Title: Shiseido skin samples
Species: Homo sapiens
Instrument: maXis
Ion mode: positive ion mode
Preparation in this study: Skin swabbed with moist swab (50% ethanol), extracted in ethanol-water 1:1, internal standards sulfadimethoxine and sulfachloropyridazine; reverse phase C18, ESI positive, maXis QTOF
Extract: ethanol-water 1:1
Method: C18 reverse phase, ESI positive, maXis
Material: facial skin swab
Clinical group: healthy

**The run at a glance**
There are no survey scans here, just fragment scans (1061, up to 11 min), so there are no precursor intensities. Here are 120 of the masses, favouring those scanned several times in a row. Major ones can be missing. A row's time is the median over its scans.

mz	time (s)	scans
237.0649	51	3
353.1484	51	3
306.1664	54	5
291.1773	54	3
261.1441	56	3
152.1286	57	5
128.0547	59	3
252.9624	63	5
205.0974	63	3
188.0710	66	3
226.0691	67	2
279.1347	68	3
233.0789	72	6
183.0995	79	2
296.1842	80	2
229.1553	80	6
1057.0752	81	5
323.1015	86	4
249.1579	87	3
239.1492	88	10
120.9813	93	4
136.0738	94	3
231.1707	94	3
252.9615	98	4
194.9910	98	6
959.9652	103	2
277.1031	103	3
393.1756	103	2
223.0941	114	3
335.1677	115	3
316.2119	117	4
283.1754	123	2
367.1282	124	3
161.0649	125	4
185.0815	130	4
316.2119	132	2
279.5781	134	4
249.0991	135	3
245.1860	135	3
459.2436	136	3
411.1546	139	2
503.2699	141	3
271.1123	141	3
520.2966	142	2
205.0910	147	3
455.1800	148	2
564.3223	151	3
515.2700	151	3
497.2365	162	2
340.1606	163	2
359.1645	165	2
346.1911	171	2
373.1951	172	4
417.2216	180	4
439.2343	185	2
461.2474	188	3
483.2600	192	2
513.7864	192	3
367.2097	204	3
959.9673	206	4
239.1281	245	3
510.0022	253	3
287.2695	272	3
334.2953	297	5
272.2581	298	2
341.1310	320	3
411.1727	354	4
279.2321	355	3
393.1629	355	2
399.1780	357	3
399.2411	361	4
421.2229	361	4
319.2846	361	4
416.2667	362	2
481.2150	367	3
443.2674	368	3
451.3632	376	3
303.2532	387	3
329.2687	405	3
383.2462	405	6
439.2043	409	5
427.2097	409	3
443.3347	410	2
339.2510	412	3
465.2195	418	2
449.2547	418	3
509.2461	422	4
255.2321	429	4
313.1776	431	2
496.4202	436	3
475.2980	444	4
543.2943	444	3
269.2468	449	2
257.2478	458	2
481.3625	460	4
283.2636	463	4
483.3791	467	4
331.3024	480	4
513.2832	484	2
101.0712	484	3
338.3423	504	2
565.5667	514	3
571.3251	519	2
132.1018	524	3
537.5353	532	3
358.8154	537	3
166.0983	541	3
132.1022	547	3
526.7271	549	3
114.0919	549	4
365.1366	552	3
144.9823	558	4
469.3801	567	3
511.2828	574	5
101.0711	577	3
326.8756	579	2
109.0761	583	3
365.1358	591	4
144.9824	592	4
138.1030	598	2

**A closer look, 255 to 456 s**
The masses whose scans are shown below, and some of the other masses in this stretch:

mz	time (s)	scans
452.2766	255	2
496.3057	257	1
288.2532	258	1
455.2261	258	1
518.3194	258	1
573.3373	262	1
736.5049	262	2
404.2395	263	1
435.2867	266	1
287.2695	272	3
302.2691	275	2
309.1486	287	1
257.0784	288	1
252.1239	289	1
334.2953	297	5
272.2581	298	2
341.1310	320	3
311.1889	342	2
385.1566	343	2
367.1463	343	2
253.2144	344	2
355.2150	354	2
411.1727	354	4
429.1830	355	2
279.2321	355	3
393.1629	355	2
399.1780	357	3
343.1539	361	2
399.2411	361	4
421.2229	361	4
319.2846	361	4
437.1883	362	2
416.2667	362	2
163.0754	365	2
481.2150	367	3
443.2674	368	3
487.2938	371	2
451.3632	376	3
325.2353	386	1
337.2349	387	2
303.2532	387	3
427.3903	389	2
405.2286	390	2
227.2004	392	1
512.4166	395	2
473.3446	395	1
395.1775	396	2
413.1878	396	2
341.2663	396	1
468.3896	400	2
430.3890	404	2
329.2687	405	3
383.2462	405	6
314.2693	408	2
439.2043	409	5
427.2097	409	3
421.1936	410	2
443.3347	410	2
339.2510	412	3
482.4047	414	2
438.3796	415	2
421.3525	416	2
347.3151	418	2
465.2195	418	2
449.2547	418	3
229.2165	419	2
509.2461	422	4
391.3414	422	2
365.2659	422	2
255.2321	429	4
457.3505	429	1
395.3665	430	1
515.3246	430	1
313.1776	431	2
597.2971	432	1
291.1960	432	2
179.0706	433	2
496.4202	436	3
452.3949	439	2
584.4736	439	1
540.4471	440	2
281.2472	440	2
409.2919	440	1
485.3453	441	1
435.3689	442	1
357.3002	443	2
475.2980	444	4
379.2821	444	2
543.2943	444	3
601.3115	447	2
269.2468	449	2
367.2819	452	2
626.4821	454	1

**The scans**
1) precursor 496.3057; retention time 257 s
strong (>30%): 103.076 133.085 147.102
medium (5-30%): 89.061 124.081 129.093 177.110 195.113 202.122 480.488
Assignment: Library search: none. Formula: undetermined. Fragments with one fitting formula: 89.061 C4H9O2+. Possible markers: 89.061 (polyethylene glycol unit).

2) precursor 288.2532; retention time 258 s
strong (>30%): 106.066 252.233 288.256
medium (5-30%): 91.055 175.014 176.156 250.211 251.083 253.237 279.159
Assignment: Tentative composition C16H34NO3+. This scan alone may not settle the call. (p = 0.78).
Peak assignments: m/z 91.055 C7H7+; m/z 106.066 C7H8N+; m/z 252.233 C16H30NO+ loss of 2 H2O; m/z 288.256 precursor

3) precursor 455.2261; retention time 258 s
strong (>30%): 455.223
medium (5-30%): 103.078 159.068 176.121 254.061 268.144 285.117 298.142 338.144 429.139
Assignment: Tentative composition C21H36NaO9+. Another ion of the same compound would help confirm this.

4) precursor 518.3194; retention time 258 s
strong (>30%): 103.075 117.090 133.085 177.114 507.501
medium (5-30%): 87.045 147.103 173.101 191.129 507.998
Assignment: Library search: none. Formula: undetermined. Fragments with one fitting formula: 87.045 C4H7O2+.

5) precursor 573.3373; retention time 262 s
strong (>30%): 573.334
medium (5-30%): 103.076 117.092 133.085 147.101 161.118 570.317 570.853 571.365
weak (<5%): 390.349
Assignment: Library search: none. Formula: undetermined.

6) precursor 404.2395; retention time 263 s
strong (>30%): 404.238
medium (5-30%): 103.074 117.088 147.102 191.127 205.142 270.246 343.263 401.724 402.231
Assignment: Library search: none. Formula: undetermined.

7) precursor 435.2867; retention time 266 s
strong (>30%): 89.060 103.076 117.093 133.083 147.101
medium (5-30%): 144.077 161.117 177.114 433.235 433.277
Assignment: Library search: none. Formula: undetermined. Fragments with one fitting formula: 89.060 C4H9O2+. Possible markers: 89.060 (polyethylene glycol unit).

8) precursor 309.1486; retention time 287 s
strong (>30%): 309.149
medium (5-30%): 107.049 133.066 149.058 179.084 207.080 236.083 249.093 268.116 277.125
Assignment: Tentative composition C20H21O3+.

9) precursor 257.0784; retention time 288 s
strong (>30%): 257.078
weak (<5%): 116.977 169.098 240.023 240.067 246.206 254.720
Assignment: Tentative composition C13H14NaO4+. Another ion of the same compound would help confirm this.

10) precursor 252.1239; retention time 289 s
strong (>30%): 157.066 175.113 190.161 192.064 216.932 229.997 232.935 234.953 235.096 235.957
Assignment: Tentative composition C13H18NO4+. This scan alone may not settle the call. Much of the strong signal is not assigned to this ion.

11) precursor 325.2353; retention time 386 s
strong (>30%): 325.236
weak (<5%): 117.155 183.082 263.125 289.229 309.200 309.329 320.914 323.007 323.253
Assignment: Composition C17H34NaO4+; not identified further. Another ion of the same compound would help confirm this.

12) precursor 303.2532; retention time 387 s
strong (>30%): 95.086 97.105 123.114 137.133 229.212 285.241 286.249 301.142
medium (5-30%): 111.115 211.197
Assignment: A weak lead: MG 14:0, C17H34O4, [M+H]+. Much of the strong signal is not assigned to this ion.

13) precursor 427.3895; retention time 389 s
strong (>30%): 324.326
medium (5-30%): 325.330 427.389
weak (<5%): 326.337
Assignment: Tentatively carboxymethyl-dimethyl-[3-(octadecanoylamino)propyl]azanium, CCCCCCCCCCCCCCCCCC(=O)NCCC[N+](C)(C)CC(=O)[O-] or a related isomer (C25H50N2O3, [M+H]+). (p = 0.69).
Peak assignments: m/z 324.326 C21H42NO+; m/z 427.389 precursor

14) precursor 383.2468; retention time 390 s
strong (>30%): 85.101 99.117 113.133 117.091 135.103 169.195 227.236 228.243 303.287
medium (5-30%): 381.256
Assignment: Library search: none. Formula: undetermined. Losses from the precursor: SO3 to 303.287. Fragments with one fitting formula: 169.195 C12H25+, 113.133 C8H17+, 99.117 C7H15+, 85.101 C6H13+.

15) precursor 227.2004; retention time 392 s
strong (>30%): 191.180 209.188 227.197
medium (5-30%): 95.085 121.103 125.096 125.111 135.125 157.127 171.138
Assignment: C14H27O2+; most likely C14H26O2 as [M+H]+. No structure assigned. (p = 0.85).
Candidates for C14H26O2 [M+H]+, with the chance of each: delta-Tetradecalactone, CCCCCCCCCC1CCCC(=O)O1, p=0.19; other, p=0.81
Peak assignments: m/z 95.085 C7H11+; m/z 121.103 C9H13+; m/z 125.096 C8H13O+; m/z 171.138 C10H19O2+ loss of C4H8; m/z 191.180 C14H23+ loss of 2 H2O; m/z 209.188 C14H25O+ loss of H2O

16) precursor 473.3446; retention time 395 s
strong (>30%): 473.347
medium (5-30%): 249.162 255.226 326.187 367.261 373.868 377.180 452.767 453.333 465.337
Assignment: Tentative composition C24H50NaO7+. Another ion of the same compound would help confirm this.

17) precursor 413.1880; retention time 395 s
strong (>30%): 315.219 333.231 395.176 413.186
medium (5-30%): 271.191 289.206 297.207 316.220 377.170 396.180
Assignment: Tentatively Cinalukast, CCC(CC)(CC(=O)Nc1cccc(C=Cc2nc(C3CCC3)cs2)c1)C(=O)O or a related isomer (C23H28N2O3S, [M+H]+). This scan alone may not settle the call. (p = 0.66).
Candidates for C23H28N2O3S [M+H]+, with the chance of each: Cinalukast, CCC(CC)(CC(=O)Nc1cccc(C=Cc2nc(C3CCC3)cs2)c1)C(=O)O, p=0.36; other, p=0.64
Peak assignments: m/z 333.231 C23H29N2+ loss of SO3; m/z 377.170 C23H25N2OS+ loss of 2 H2O; m/z 395.176 C23H27N2O2S+ loss of H2O; m/z 413.186 precursor

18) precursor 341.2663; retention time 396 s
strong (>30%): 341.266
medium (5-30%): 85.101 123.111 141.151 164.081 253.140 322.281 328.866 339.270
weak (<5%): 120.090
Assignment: Tentative composition C18H38NaO4+. Another ion of the same compound would help confirm this.

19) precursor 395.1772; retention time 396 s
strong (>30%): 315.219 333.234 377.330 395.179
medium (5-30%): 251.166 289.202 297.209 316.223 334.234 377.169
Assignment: Comes out with scan 17, and together they fit one molecule, C23H28N2O3S, as [M+H]+ there and [M+H-H2O]+ here. From this scan alone: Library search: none. Formula: undetermined. Losses from the precursor: H2O to 377.169, SO3 to 315.219.

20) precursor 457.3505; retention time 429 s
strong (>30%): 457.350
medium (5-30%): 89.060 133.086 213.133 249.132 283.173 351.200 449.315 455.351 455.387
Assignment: Tentative composition C26H49O6+. This scan alone may not settle the call.

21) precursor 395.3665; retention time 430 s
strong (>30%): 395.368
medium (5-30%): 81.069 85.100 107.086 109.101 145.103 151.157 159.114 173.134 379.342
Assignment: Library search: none. Formula: undetermined. Fragments with one fitting formula: 85.100 C6H13+.

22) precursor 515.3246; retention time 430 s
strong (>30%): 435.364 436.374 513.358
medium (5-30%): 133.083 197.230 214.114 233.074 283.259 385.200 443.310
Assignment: Composition C24H51O9S+; not identified further. This scan alone may not settle the call. Much of the strong signal is not assigned to this ion.

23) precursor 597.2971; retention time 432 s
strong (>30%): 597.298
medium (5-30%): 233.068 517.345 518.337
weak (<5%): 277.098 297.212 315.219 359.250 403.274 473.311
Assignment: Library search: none. Formula: undetermined. Losses from the precursor: SO3 to 517.345.

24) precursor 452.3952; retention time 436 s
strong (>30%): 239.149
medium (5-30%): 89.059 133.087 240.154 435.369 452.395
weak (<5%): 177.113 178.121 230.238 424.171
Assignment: Tentatively CCCCCCCCCCCCCCOCCOCCOCCOCCOCCO or a related isomer (C24H50O6, [M+NH4]+). (p = 0.50).
Candidates for C24H50O6 [M+NH4]+, with the chance of each: CCCCCCCCCCCCCCOCCOCCOCCOCCOCCO, p=0.43; CCCCCCCCCCCCC(C)OCCOCCOCCOCCOCCO (in silico), p=0.05; other, p=0.52
Peak assignments: m/z 239.149 C10H23O6+; m/z 435.369 C24H51O6+ loss of NH3; m/z 452.395 precursor

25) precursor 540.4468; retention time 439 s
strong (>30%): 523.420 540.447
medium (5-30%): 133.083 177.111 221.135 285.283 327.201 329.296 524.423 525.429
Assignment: Tentatively CCCCCCCCCCCCCCOCCOCCOCCOCCOCCOCCOCCO or a related isomer (C28H58O8, [M+NH4]+). (p = 0.59).
Peak assignments: m/z 327.201 C14H31O8+; m/z 523.420 C28H59O8+ loss of NH3; m/z 540.447 precursor

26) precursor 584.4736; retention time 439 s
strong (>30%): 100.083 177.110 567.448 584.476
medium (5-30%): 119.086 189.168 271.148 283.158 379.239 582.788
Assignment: Composition C30H66NO9+; not identified further. This scan alone may not settle the call.

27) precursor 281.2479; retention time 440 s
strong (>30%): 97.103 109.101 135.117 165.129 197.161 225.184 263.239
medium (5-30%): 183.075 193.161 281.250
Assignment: Composition C18H33O2+; not identified further.

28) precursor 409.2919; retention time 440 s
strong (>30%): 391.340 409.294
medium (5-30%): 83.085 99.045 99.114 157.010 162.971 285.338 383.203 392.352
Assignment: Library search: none. Formula: undetermined. Fragments with one fitting formula: 83.085 C6H11+.

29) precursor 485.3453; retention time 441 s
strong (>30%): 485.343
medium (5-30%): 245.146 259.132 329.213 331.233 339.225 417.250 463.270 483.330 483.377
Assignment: Composition C25H50NaO7+; not identified further. Another ion of the same compound would help confirm this.

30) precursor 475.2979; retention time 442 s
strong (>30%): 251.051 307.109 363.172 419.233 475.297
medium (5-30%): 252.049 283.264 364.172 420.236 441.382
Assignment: C28H44O4P+; most likely C28H43O4P as [M+H]+. No structure assigned. (p = 0.85). Class: Organic phosphoric acids and derivatives.
Peak assignments: m/z 307.109 C16H20O4P+; m/z 363.172 C20H28O4P+; m/z 419.233 C24H36O4P+ loss of C4H8; m/z 475.297 precursor

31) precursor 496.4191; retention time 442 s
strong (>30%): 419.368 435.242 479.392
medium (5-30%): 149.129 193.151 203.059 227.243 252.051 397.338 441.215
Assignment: Tentative composition C26H58NO7+. This scan alone may not settle the call. Much of the strong signal is not assigned to this ion.

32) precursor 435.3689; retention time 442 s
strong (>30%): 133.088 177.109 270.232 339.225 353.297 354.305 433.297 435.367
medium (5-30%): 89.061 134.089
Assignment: Elutes with scan 24, and together they fit one molecule, C24H50O6, as [M+NH4]+ there and [M+H]+ here. The ion is then C24H51O6+.

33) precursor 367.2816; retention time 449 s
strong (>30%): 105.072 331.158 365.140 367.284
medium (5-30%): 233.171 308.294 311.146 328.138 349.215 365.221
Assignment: Tentative composition C20H40NaO4+. Another ion of the same compound would help confirm this. Much of the strong signal is not assigned to this ion.

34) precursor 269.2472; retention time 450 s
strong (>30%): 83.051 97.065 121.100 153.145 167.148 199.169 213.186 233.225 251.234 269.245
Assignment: Tentative composition C17H33O2+.

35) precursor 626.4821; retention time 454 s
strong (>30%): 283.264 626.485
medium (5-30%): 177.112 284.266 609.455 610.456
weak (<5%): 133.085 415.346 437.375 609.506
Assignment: [M+NH4]+ of C32H64O10; probably CCCCCCCCCCCCCCCC(=O)OCCOCCOCCOCCOCCOCCOCCOCCO or a near isomer. (p = 0.70).
Peak assignments: m/z 177.112 C8H17O4+; m/z 283.264 C18H35O2+; m/z 609.455 C32H65O10+ loss of NH3; m/z 610.456 C31H64NO10+ loss of CH4; m/z 626.485 precursor

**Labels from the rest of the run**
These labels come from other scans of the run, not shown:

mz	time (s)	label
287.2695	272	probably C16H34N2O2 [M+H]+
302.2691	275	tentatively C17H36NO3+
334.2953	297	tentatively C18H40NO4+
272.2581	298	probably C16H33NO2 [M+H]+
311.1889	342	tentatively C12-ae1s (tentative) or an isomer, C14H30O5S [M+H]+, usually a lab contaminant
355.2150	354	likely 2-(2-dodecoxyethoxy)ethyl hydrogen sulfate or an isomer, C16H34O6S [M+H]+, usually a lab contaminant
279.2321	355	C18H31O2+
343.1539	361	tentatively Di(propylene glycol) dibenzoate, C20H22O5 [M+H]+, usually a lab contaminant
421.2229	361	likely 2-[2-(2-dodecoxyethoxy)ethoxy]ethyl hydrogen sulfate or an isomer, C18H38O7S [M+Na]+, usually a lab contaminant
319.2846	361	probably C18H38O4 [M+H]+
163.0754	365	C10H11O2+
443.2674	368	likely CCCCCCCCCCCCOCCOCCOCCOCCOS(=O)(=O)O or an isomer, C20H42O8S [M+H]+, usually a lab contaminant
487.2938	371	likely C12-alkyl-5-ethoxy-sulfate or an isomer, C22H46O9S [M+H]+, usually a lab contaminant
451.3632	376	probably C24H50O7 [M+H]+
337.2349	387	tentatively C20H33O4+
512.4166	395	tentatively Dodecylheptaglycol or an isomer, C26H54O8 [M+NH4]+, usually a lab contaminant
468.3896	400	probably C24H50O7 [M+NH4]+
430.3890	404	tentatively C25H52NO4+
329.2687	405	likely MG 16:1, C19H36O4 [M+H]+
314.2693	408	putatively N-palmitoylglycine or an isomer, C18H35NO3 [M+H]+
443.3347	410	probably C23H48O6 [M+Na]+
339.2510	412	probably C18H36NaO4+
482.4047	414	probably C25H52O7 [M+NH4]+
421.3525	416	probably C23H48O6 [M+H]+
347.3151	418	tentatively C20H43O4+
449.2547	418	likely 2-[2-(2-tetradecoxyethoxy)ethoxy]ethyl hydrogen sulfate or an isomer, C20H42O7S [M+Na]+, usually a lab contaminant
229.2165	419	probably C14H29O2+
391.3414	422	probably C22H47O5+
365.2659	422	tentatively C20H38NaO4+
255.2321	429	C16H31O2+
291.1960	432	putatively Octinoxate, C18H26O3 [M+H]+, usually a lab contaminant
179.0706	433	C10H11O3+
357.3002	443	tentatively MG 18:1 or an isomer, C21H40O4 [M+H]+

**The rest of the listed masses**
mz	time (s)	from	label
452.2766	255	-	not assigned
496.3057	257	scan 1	not assigned
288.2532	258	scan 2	tentatively C16H34NO3+
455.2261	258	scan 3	tentatively C21H36NaO9+
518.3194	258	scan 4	not assigned
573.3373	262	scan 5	not assigned
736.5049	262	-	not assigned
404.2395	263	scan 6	not assigned
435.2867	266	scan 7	not assigned
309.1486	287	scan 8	tentatively C20H21O3+
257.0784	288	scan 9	tentatively C13H14NaO4+
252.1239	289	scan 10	tentatively C13H18NO4+ (the spectrum may be mixed)
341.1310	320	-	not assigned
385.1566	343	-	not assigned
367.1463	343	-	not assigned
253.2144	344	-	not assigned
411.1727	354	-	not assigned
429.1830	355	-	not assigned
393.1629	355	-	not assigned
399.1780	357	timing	probably [M+2Na-H]+ of the molecule that gives 355.2150 (likely 2-(2-dodecoxyethoxy)ethyl hydrogen sulfate or an isomer), usually a lab contaminant
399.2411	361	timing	probably [M+H]+ of the molecule that gives 421.2229 (C18H38O7S), usually a lab contaminant
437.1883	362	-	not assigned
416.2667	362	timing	probably [M+NH4]+ of the molecule that gives 421.2229 (C18H38O7S), usually a lab contaminant
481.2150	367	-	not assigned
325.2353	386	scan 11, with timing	probably [M+Na]+ of the molecule that gives 303.2532 (tentatively MG 14:0)
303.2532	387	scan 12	tentatively MG 14:0, C17H34O4 [M+H]+ (the spectrum may be mixed)
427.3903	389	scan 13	tentatively carboxymethyl-dimethyl-[3-(octadecanoylamino)propyl]azanium or an isomer, C25H50N2O3 [M+H]+, usually a lab contaminant
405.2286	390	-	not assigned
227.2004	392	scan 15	probably C14H26O2 [M+H]+
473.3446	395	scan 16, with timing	probably [M+Na]+ of the molecule that gives 468.3896 (C24H50O7)
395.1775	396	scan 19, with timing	probably [M+H-H2O]+ of the molecule that gives 413.1878 (tentatively Cinalukast or an isomer)
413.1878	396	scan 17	tentatively Cinalukast or an isomer, C23H28N2O3S [M+H]+
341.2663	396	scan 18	tentatively C18H38NaO4+, in a PEG-type series, so probably a contaminant
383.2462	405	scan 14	not assigned
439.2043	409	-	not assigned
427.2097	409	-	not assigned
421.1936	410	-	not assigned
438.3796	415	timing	probably [M+NH4]+ of the molecule that gives 421.3525 (C23H48O6)
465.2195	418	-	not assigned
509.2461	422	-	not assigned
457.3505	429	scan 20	tentatively C26H49O6+
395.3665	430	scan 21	not assigned
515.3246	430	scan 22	probably C24H51O9S+ (the spectrum may be mixed)
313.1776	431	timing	probably [M+Na]+ of the molecule that gives 291.1960 (putatively Octinoxate), usually a lab contaminant
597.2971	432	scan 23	not assigned
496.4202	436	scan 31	tentatively C26H58NO7+ (the spectrum may be mixed), in a PEG-type series, so probably a contaminant
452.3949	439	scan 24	tentatively CCCCCCCCCCCCCCOCCOCCOCCOCCOCCO or an isomer, C24H50O6 [M+NH4]+, usually a lab contaminant
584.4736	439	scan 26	probably C30H66NO9+, in a PEG-type series, so probably a contaminant
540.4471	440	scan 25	tentatively CCCCCCCCCCCCCCOCCOCCOCCOCCOCCOCCOCCO or an isomer, C28H58O8 [M+NH4]+, usually a lab contaminant
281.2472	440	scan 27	probably C18H33O2+
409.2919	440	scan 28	not assigned
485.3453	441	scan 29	probably C25H50NaO7+
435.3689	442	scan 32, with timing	probably [M+H]+ of the molecule that gives 452.3949 (tentatively CCCCCCCCCCCCCCOCCOCCOCCOCCOCCO or an isomer), usually a lab contaminant
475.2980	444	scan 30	probably C28H43O4P [M+H]+
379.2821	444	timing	probably [M+Na]+ of the molecule that gives 357.3002 (tentatively MG 18:1 or an isomer)
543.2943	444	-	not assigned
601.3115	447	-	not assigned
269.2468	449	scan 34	tentatively C17H33O2+
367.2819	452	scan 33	tentatively C20H40NaO4+ (the spectrum may be mixed)
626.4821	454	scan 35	likely CCCCCCCCCCCCCCCC(=O)OCCOCCOCCOCCOCCOCCOCCOCCO or an isomer, C32H64O10 [M+NH4]+, usually a lab contaminant

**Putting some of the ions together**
- At 354 s, 2 masses probably come from one molecule, likely 2-(2-dodecoxyethoxy)ethyl hydrogen sulfate or an isomer (C16H34O6S), usually a lab contaminant: 355.2150 [M+H]+ and 399.1780 [M+2Na-H]+.
- At 361 s, 3 masses probably come from one molecule, likely 2-[2-(2-dodecoxyethoxy)ethoxy]ethyl hydrogen sulfate or an isomer (C18H38O7S), usually a lab contaminant: 421.2229 [M+Na]+, 399.2411 [M+H]+ and 416.2667 [M+NH4]+.
- At 387 s, 2 masses probably come from one molecule, tentatively MG 14:0 (C17H34O4): 303.2532 [M+H]+ and 325.2353 [M+Na]+.
- At 396 s, 2 masses probably come from one molecule, tentatively Cinalukast or an isomer (C23H28N2O3S): 413.1878 [M+H]+ and 395.1775 [M+H-H2O]+.
- At 400 s, 2 masses probably come from one molecule, C24H50O7: 468.3896 [M+NH4]+ and 473.3446 [M+Na]+.
- At 416 s, 2 masses probably come from one molecule, C23H48O6: 421.3525 [M+H]+ and 438.3796 [M+NH4]+.
- At 432 s, 2 masses probably come from one molecule, putatively Octinoxate (C18H26O3), usually a lab contaminant: 291.1960 [M+H]+ and 313.1776 [M+Na]+.
- At 439 s, 2 masses probably come from one molecule, tentatively CCCCCCCCCCCCCCOCCOCCOCCOCCOCCO or an isomer (C24H50O6), usually a lab contaminant: 452.3949 [M+NH4]+ and 435.3689 [M+H]+.
- At 443 s, 2 masses probably come from one molecule, tentatively MG 18:1 or an isomer (C21H40O4): 357.3002 [M+H]+ and 379.2821 [M+Na]+.